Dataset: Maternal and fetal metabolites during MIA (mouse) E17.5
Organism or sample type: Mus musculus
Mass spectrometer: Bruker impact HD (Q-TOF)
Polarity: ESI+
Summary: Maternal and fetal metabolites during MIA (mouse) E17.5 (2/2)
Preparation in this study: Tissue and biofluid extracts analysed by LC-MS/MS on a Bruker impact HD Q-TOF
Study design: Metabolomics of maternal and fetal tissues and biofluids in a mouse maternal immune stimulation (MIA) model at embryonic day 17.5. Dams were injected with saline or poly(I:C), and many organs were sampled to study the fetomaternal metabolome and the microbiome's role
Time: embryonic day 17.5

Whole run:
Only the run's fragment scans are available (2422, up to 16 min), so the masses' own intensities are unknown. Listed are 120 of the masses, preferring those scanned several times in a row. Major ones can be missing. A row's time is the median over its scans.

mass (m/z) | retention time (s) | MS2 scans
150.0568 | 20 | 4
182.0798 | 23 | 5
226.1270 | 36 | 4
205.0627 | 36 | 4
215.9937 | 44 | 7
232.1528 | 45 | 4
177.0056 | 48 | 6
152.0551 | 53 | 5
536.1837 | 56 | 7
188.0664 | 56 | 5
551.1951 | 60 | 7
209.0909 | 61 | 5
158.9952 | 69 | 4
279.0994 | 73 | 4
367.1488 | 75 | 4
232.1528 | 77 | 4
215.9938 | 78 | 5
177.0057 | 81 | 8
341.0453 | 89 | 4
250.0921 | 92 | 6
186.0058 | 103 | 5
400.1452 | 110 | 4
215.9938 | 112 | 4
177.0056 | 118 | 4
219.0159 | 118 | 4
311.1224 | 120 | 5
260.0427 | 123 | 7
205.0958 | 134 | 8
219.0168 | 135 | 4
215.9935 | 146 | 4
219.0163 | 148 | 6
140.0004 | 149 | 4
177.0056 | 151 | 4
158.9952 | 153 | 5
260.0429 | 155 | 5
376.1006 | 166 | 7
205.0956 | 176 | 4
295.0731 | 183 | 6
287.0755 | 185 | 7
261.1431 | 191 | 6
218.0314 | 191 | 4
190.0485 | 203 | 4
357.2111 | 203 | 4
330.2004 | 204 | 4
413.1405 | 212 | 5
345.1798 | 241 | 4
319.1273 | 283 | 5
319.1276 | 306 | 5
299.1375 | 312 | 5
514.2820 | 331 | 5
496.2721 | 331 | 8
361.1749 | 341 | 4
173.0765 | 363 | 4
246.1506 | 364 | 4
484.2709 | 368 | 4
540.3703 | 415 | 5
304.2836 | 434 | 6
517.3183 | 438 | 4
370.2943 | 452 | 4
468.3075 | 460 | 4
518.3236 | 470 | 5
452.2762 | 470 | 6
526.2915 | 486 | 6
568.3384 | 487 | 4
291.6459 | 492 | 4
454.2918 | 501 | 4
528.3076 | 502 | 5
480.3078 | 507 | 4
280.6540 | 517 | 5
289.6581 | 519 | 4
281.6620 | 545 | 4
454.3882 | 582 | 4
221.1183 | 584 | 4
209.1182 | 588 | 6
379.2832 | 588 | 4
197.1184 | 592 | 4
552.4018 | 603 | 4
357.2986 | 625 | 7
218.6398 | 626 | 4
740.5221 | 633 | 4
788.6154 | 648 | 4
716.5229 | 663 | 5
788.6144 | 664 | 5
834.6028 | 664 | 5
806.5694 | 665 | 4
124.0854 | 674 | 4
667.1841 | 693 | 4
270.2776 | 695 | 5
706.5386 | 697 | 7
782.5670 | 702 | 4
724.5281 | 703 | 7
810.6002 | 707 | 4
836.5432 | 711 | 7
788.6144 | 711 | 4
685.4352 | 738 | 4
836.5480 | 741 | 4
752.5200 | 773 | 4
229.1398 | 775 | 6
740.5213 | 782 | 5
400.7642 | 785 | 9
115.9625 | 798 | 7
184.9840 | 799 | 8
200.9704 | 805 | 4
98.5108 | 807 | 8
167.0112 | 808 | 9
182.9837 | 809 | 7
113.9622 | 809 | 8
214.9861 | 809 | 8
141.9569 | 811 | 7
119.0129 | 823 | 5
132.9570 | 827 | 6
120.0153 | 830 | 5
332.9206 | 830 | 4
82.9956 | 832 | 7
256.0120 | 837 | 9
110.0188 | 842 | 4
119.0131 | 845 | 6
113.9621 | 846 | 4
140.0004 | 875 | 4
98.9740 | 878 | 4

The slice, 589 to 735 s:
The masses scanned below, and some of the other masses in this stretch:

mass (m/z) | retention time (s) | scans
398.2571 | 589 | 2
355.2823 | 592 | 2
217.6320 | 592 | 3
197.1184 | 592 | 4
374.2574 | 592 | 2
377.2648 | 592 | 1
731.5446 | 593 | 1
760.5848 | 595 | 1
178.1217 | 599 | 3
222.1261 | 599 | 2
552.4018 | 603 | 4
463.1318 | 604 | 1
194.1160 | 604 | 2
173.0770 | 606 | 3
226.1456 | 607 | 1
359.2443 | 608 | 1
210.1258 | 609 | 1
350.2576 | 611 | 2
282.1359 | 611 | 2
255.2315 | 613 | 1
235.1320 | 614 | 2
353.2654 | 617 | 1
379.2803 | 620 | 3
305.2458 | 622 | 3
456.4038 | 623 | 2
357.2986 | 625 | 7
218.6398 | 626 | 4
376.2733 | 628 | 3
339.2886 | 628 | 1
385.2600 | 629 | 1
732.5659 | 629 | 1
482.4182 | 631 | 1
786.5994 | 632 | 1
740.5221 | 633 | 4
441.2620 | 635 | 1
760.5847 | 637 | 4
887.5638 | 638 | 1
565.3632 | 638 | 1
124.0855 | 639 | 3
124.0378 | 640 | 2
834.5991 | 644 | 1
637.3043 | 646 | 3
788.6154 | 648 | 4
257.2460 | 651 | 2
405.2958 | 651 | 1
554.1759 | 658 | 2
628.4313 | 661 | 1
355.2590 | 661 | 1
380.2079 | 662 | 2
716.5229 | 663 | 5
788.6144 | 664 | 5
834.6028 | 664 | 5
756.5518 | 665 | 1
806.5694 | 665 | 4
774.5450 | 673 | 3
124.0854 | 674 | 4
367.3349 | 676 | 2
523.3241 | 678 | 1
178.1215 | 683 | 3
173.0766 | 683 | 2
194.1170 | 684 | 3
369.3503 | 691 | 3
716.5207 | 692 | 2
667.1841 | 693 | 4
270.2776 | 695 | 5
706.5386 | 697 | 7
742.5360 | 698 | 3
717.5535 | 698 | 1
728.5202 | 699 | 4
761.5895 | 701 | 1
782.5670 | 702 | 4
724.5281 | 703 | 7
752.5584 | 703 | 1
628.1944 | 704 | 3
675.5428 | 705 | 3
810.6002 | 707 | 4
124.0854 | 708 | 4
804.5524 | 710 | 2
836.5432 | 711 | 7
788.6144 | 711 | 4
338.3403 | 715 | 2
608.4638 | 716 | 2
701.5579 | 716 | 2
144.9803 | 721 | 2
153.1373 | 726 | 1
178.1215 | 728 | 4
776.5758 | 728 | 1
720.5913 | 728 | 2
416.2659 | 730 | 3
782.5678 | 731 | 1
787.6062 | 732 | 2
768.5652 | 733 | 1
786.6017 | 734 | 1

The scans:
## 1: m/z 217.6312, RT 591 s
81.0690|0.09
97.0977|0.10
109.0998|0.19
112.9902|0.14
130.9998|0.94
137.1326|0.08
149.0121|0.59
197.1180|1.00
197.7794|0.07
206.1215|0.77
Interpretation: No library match. No confident formula.

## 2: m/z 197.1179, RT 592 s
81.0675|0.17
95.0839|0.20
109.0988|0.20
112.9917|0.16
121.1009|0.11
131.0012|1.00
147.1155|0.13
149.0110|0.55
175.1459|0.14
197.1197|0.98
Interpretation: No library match. No confident formula. By mass alone: 147.1155 C11H15+, 121.1009 C9H13+.

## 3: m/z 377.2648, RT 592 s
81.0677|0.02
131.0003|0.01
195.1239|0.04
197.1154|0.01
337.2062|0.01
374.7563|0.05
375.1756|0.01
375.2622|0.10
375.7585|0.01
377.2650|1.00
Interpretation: Composition C21H38NaO4+; not identified further. This ion alone may not settle the call.

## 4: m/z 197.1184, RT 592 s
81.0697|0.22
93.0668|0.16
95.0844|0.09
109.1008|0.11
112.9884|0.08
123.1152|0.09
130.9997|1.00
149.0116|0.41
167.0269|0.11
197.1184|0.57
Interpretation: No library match. No confident formula. By mass alone: 109.1008 C8H13+, 81.0697 C6H9+.

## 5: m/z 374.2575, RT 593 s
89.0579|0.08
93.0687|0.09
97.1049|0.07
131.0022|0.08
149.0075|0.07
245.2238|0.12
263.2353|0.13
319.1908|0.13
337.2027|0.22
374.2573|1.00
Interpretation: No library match. No confident formula. By mass alone: 93.0687 C7H9+, 89.0579 C4H9O2+.

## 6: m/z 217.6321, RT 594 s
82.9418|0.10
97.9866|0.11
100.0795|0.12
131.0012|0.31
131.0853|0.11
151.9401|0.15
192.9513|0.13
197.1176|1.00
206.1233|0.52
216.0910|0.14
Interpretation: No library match. No confident formula.

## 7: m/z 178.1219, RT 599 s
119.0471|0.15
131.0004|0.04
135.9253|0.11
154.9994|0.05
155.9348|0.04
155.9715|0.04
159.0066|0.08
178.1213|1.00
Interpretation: Best ion formula, uncertain: C11H16NO+.

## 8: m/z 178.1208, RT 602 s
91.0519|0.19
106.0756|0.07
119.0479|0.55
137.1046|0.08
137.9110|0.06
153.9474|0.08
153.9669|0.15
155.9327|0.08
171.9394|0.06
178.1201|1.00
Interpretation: Best ion formula, uncertain: C11H16NO+. This scan alone may not settle the call.

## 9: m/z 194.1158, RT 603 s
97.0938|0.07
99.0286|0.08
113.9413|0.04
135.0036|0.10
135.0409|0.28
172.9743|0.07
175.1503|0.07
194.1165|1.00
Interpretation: Best ion formula, uncertain: C11H16NO2+. This scan alone may not settle the call.

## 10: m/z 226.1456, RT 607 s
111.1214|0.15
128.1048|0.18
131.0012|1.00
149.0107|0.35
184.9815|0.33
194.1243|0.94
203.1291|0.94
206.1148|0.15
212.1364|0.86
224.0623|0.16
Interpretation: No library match. No confident formula.

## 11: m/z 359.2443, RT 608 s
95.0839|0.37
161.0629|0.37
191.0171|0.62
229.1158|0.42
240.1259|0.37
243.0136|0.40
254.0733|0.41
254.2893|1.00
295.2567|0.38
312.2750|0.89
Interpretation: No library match. No confident formula.

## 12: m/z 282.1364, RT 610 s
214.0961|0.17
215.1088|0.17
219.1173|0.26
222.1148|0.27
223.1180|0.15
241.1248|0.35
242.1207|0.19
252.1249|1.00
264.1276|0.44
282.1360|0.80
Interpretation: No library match. No confident formula. Precursor loses CH2O to 252.1249, C2H4O2 to 222.1148.

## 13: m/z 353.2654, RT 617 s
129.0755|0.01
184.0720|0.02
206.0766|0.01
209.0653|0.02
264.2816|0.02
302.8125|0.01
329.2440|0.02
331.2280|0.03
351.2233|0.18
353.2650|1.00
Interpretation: Composition C19H38NaO4+; not identified further. This ion alone may not settle the call.

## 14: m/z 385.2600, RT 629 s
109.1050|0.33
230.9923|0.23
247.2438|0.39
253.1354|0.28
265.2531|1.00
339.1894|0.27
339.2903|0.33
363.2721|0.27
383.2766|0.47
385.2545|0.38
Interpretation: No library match. No confident formula.

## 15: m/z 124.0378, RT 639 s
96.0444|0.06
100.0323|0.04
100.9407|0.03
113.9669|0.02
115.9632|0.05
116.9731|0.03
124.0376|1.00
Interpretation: Best ion formula, uncertain: C6H6NO2+. This scan alone may not settle the call.

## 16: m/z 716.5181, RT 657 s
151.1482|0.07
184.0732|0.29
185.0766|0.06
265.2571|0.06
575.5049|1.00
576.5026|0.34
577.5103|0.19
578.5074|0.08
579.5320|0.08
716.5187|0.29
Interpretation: Composition C39H75NO8P+; not identified further.

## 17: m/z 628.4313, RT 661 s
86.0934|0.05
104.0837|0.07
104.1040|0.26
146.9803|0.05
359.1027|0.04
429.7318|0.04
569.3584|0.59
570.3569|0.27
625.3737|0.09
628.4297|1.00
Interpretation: Best ion formula, uncertain: C32H64NNaO7P+. This ion alone may not settle the call.

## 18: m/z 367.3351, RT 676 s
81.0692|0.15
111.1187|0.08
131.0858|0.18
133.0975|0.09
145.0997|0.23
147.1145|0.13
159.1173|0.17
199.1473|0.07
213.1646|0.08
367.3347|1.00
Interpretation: Composition C27H43+; not identified further.

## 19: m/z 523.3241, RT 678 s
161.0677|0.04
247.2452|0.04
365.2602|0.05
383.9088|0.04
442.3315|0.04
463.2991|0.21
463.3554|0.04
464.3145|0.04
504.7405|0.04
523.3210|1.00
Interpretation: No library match. No confident formula. Precursor loses C2H4O2 to 463.2991.

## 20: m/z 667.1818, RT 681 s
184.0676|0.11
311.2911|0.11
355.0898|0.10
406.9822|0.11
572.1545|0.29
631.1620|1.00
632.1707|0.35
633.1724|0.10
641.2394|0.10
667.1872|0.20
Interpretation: Best ion formula, uncertain: C28H36NaO17+.
Fragment ions: 406.9822: C14H8NaO13+

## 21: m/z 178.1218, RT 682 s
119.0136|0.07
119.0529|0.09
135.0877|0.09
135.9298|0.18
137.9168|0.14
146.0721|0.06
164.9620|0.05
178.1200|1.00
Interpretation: Best ion formula, uncertain: C11H16NO+.

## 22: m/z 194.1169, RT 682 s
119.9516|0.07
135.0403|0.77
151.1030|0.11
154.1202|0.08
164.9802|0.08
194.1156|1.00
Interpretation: Likely formula C11H15NO2 ([M+H]+, ion C11H16NO2+).

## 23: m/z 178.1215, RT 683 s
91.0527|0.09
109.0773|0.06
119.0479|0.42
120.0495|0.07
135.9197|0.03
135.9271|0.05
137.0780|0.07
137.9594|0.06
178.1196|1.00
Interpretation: Best ion formula, uncertain: C11H16NO+. This scan alone may not settle the call.
Fragment ions: 178.1196: C11H16NO+ (precursor); 119.0479: C8H7O+ (loss of C3H9N); 91.0527: C7H7+ (loss of C4H9NO)

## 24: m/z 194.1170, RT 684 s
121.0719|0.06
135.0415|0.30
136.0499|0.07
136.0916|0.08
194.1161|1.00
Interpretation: Best ion formula, uncertain: C11H16NO2+. This scan alone may not settle the call.

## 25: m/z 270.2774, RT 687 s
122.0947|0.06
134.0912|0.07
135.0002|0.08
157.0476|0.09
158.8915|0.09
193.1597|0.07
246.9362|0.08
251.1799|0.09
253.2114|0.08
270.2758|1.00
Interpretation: Best ion formula, uncertain: C17H36NO+. This scan alone may not settle the call.

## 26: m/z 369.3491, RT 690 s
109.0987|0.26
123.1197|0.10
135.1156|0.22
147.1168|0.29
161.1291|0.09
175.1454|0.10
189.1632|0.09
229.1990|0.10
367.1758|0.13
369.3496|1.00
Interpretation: Best ion formula, uncertain: C27H45+.

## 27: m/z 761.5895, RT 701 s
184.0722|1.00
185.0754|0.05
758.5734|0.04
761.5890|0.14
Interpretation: Likely the lipid PC 34:1 (C42H82NO8P, [M+H]+). What was isolated is the M+1 isotope of that ion.

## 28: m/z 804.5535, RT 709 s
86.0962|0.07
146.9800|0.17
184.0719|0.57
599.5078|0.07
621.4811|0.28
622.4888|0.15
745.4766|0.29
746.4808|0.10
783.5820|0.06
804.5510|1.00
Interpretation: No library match. No confident formula. Precursor loses C3H9N to 745.4766. By mass alone: 86.0962 C5H12N+.

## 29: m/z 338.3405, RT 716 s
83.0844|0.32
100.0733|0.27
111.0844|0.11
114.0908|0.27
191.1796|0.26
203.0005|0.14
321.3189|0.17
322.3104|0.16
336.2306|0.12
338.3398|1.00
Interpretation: Composition C22H44NO+; not identified further.

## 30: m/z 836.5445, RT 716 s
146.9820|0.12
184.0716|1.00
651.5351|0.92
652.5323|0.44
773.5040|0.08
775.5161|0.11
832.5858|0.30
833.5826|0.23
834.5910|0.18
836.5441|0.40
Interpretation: Likely formula C46H78NO10P ([M+H]+, ion C46H79NO10P+).

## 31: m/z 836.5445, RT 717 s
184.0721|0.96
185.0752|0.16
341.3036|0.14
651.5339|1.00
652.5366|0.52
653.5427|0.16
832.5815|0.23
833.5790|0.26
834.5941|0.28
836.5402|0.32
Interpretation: Composition C46H79NO10P+; not identified further.

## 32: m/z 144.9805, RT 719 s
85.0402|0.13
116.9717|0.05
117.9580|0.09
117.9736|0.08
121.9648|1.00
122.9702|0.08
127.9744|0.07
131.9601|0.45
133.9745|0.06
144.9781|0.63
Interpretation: Reads as inorganic or metal-containing ion.

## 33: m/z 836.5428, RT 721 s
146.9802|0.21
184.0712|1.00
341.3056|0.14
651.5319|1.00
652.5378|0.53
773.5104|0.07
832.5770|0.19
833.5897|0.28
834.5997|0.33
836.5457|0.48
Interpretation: Likely formula C46H78NO10P ([M+H]+, ion C46H79NO10P+).

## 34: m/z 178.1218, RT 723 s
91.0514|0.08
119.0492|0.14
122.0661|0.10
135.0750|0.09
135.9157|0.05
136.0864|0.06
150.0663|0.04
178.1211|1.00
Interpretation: Best ion formula, uncertain: C11H16NO+.

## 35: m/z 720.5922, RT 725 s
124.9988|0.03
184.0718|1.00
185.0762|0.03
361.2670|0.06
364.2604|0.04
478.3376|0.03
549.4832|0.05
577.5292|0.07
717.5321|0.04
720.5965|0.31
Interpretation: A weak lead: PC O-32:0, C40H82NO7P, [M+H]+.
Fragment ions: 184.0718: C5H15NO4P+

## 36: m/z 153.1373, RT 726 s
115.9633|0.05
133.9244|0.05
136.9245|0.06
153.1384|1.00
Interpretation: Best ion formula, uncertain: C9H17N2+. This scan alone may not settle the call.

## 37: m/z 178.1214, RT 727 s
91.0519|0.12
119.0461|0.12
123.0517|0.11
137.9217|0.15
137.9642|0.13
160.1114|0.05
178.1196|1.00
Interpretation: Likely formula C11H15NO ([M+H]+, ion C11H16NO+).

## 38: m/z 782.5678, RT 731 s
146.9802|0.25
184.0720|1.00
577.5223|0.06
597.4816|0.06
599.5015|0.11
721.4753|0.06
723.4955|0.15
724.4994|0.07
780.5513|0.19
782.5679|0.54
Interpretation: Best ion formula, uncertain: C44H81NO8P+. Class: Glycerophospholipids.
Fragment ions: 782.5679: C44H81NO8P+ (precursor); 184.0720: C5H15NO4P+

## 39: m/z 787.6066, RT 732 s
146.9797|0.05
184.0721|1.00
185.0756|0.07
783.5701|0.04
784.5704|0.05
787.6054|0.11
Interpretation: Best ion formula, uncertain: C44H85NO8P+. What was isolated is the M+1 isotope of that ion.

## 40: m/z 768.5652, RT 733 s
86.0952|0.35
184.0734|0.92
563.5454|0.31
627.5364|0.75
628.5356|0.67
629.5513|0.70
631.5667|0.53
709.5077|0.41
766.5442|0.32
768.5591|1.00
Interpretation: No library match. No confident formula. By mass alone: 86.0952 C5H12N+.

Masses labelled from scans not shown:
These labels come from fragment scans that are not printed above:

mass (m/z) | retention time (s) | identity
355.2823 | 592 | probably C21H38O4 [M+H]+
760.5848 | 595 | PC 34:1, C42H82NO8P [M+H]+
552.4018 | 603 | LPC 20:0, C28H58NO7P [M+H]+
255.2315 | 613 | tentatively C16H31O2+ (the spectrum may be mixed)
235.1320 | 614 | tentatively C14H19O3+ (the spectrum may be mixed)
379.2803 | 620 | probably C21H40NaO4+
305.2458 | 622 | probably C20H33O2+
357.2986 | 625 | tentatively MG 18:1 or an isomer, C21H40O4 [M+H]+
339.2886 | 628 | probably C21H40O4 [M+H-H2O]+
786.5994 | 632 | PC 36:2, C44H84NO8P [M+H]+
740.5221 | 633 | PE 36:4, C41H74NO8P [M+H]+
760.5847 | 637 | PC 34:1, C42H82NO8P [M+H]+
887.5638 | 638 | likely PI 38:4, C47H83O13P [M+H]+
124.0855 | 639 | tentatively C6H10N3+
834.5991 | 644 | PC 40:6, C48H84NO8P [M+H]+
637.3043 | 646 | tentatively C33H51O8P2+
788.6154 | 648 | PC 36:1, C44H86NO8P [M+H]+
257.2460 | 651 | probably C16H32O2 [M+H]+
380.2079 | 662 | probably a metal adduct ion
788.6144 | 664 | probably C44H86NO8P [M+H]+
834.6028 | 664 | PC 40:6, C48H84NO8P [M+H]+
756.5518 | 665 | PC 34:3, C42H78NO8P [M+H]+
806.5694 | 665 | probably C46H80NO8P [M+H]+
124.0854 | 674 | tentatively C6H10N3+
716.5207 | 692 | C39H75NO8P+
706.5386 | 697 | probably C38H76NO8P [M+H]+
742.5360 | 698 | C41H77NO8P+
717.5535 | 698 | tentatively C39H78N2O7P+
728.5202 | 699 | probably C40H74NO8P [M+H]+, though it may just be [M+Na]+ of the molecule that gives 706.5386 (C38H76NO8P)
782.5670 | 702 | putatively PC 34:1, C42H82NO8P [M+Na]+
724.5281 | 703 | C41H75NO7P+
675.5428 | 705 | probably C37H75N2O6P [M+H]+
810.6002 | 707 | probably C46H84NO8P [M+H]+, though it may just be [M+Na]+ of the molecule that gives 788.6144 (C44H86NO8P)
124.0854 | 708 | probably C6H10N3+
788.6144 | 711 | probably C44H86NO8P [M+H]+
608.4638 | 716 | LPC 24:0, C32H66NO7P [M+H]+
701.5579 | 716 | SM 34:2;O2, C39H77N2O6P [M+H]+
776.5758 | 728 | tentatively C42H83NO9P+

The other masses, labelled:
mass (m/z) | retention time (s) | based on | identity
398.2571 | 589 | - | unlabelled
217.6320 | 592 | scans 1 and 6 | unlabelled
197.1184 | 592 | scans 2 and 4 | unlabelled
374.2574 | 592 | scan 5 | unlabelled
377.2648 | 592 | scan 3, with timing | probably [M+Na]+ of the molecule that gives 355.2823 (C21H38O4)
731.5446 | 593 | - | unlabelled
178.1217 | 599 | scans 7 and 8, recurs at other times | tentatively C11H16NO+ (perhaps background, or a peak's tail)
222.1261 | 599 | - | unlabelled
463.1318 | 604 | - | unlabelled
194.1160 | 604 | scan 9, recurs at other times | tentatively C11H16NO2+ (perhaps background, or a peak's tail)
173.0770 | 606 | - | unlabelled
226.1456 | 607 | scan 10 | unlabelled
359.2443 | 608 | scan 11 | unlabelled
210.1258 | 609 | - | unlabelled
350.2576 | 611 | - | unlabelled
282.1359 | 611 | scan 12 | unlabelled
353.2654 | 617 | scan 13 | probably C19H38NaO4+
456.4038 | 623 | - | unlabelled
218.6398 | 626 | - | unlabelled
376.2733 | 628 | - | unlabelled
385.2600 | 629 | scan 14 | unlabelled
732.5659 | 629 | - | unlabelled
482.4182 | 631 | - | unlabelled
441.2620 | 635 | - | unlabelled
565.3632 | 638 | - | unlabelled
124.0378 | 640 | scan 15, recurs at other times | tentatively C6H6NO2+ (perhaps background, or a peak's tail)
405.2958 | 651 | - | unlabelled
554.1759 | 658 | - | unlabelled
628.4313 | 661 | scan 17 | tentatively C32H64NNaO7P+
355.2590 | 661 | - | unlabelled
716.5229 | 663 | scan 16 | probably C39H75NO8P+
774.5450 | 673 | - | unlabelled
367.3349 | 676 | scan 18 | probably C27H43+
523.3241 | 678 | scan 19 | unlabelled
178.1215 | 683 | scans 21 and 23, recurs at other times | tentatively C11H16NO+ (perhaps background, or a peak's tail)
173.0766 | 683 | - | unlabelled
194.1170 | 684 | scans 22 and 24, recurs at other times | probably C11H15NO2 [M+H]+ (perhaps background, or a peak's tail)
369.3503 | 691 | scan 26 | tentatively C27H45+
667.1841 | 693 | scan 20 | tentatively C28H36NaO17+
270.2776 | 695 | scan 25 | tentatively C17H36NO+
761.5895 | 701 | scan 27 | perhaps an isotope peak of C42H83NO8P+
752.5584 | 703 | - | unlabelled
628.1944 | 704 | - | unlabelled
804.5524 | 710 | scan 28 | unlabelled
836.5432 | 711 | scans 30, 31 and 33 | probably C46H78NO10P [M+H]+
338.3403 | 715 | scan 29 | probably C22H44NO+
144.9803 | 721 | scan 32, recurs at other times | probably an inorganic or metal-containing ion (perhaps background, or a peak's tail)
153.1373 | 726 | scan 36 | tentatively C9H17N2+
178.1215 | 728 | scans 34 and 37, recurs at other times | probably C11H15NO [M+H]+ (perhaps background, or a peak's tail)
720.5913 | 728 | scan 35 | tentatively PC O-32:0, C40H82NO7P [M+H]+
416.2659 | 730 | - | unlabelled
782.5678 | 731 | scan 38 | tentatively C44H81NO8P+
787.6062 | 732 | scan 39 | perhaps an isotope peak of C44H85NO8P+
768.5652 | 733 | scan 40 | unlabelled
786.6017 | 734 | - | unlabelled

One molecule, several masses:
- At 592 s, 2 masses probably come from one molecule, C21H38O4: 355.2823 [M+H]+ and 377.2648 [M+Na]+.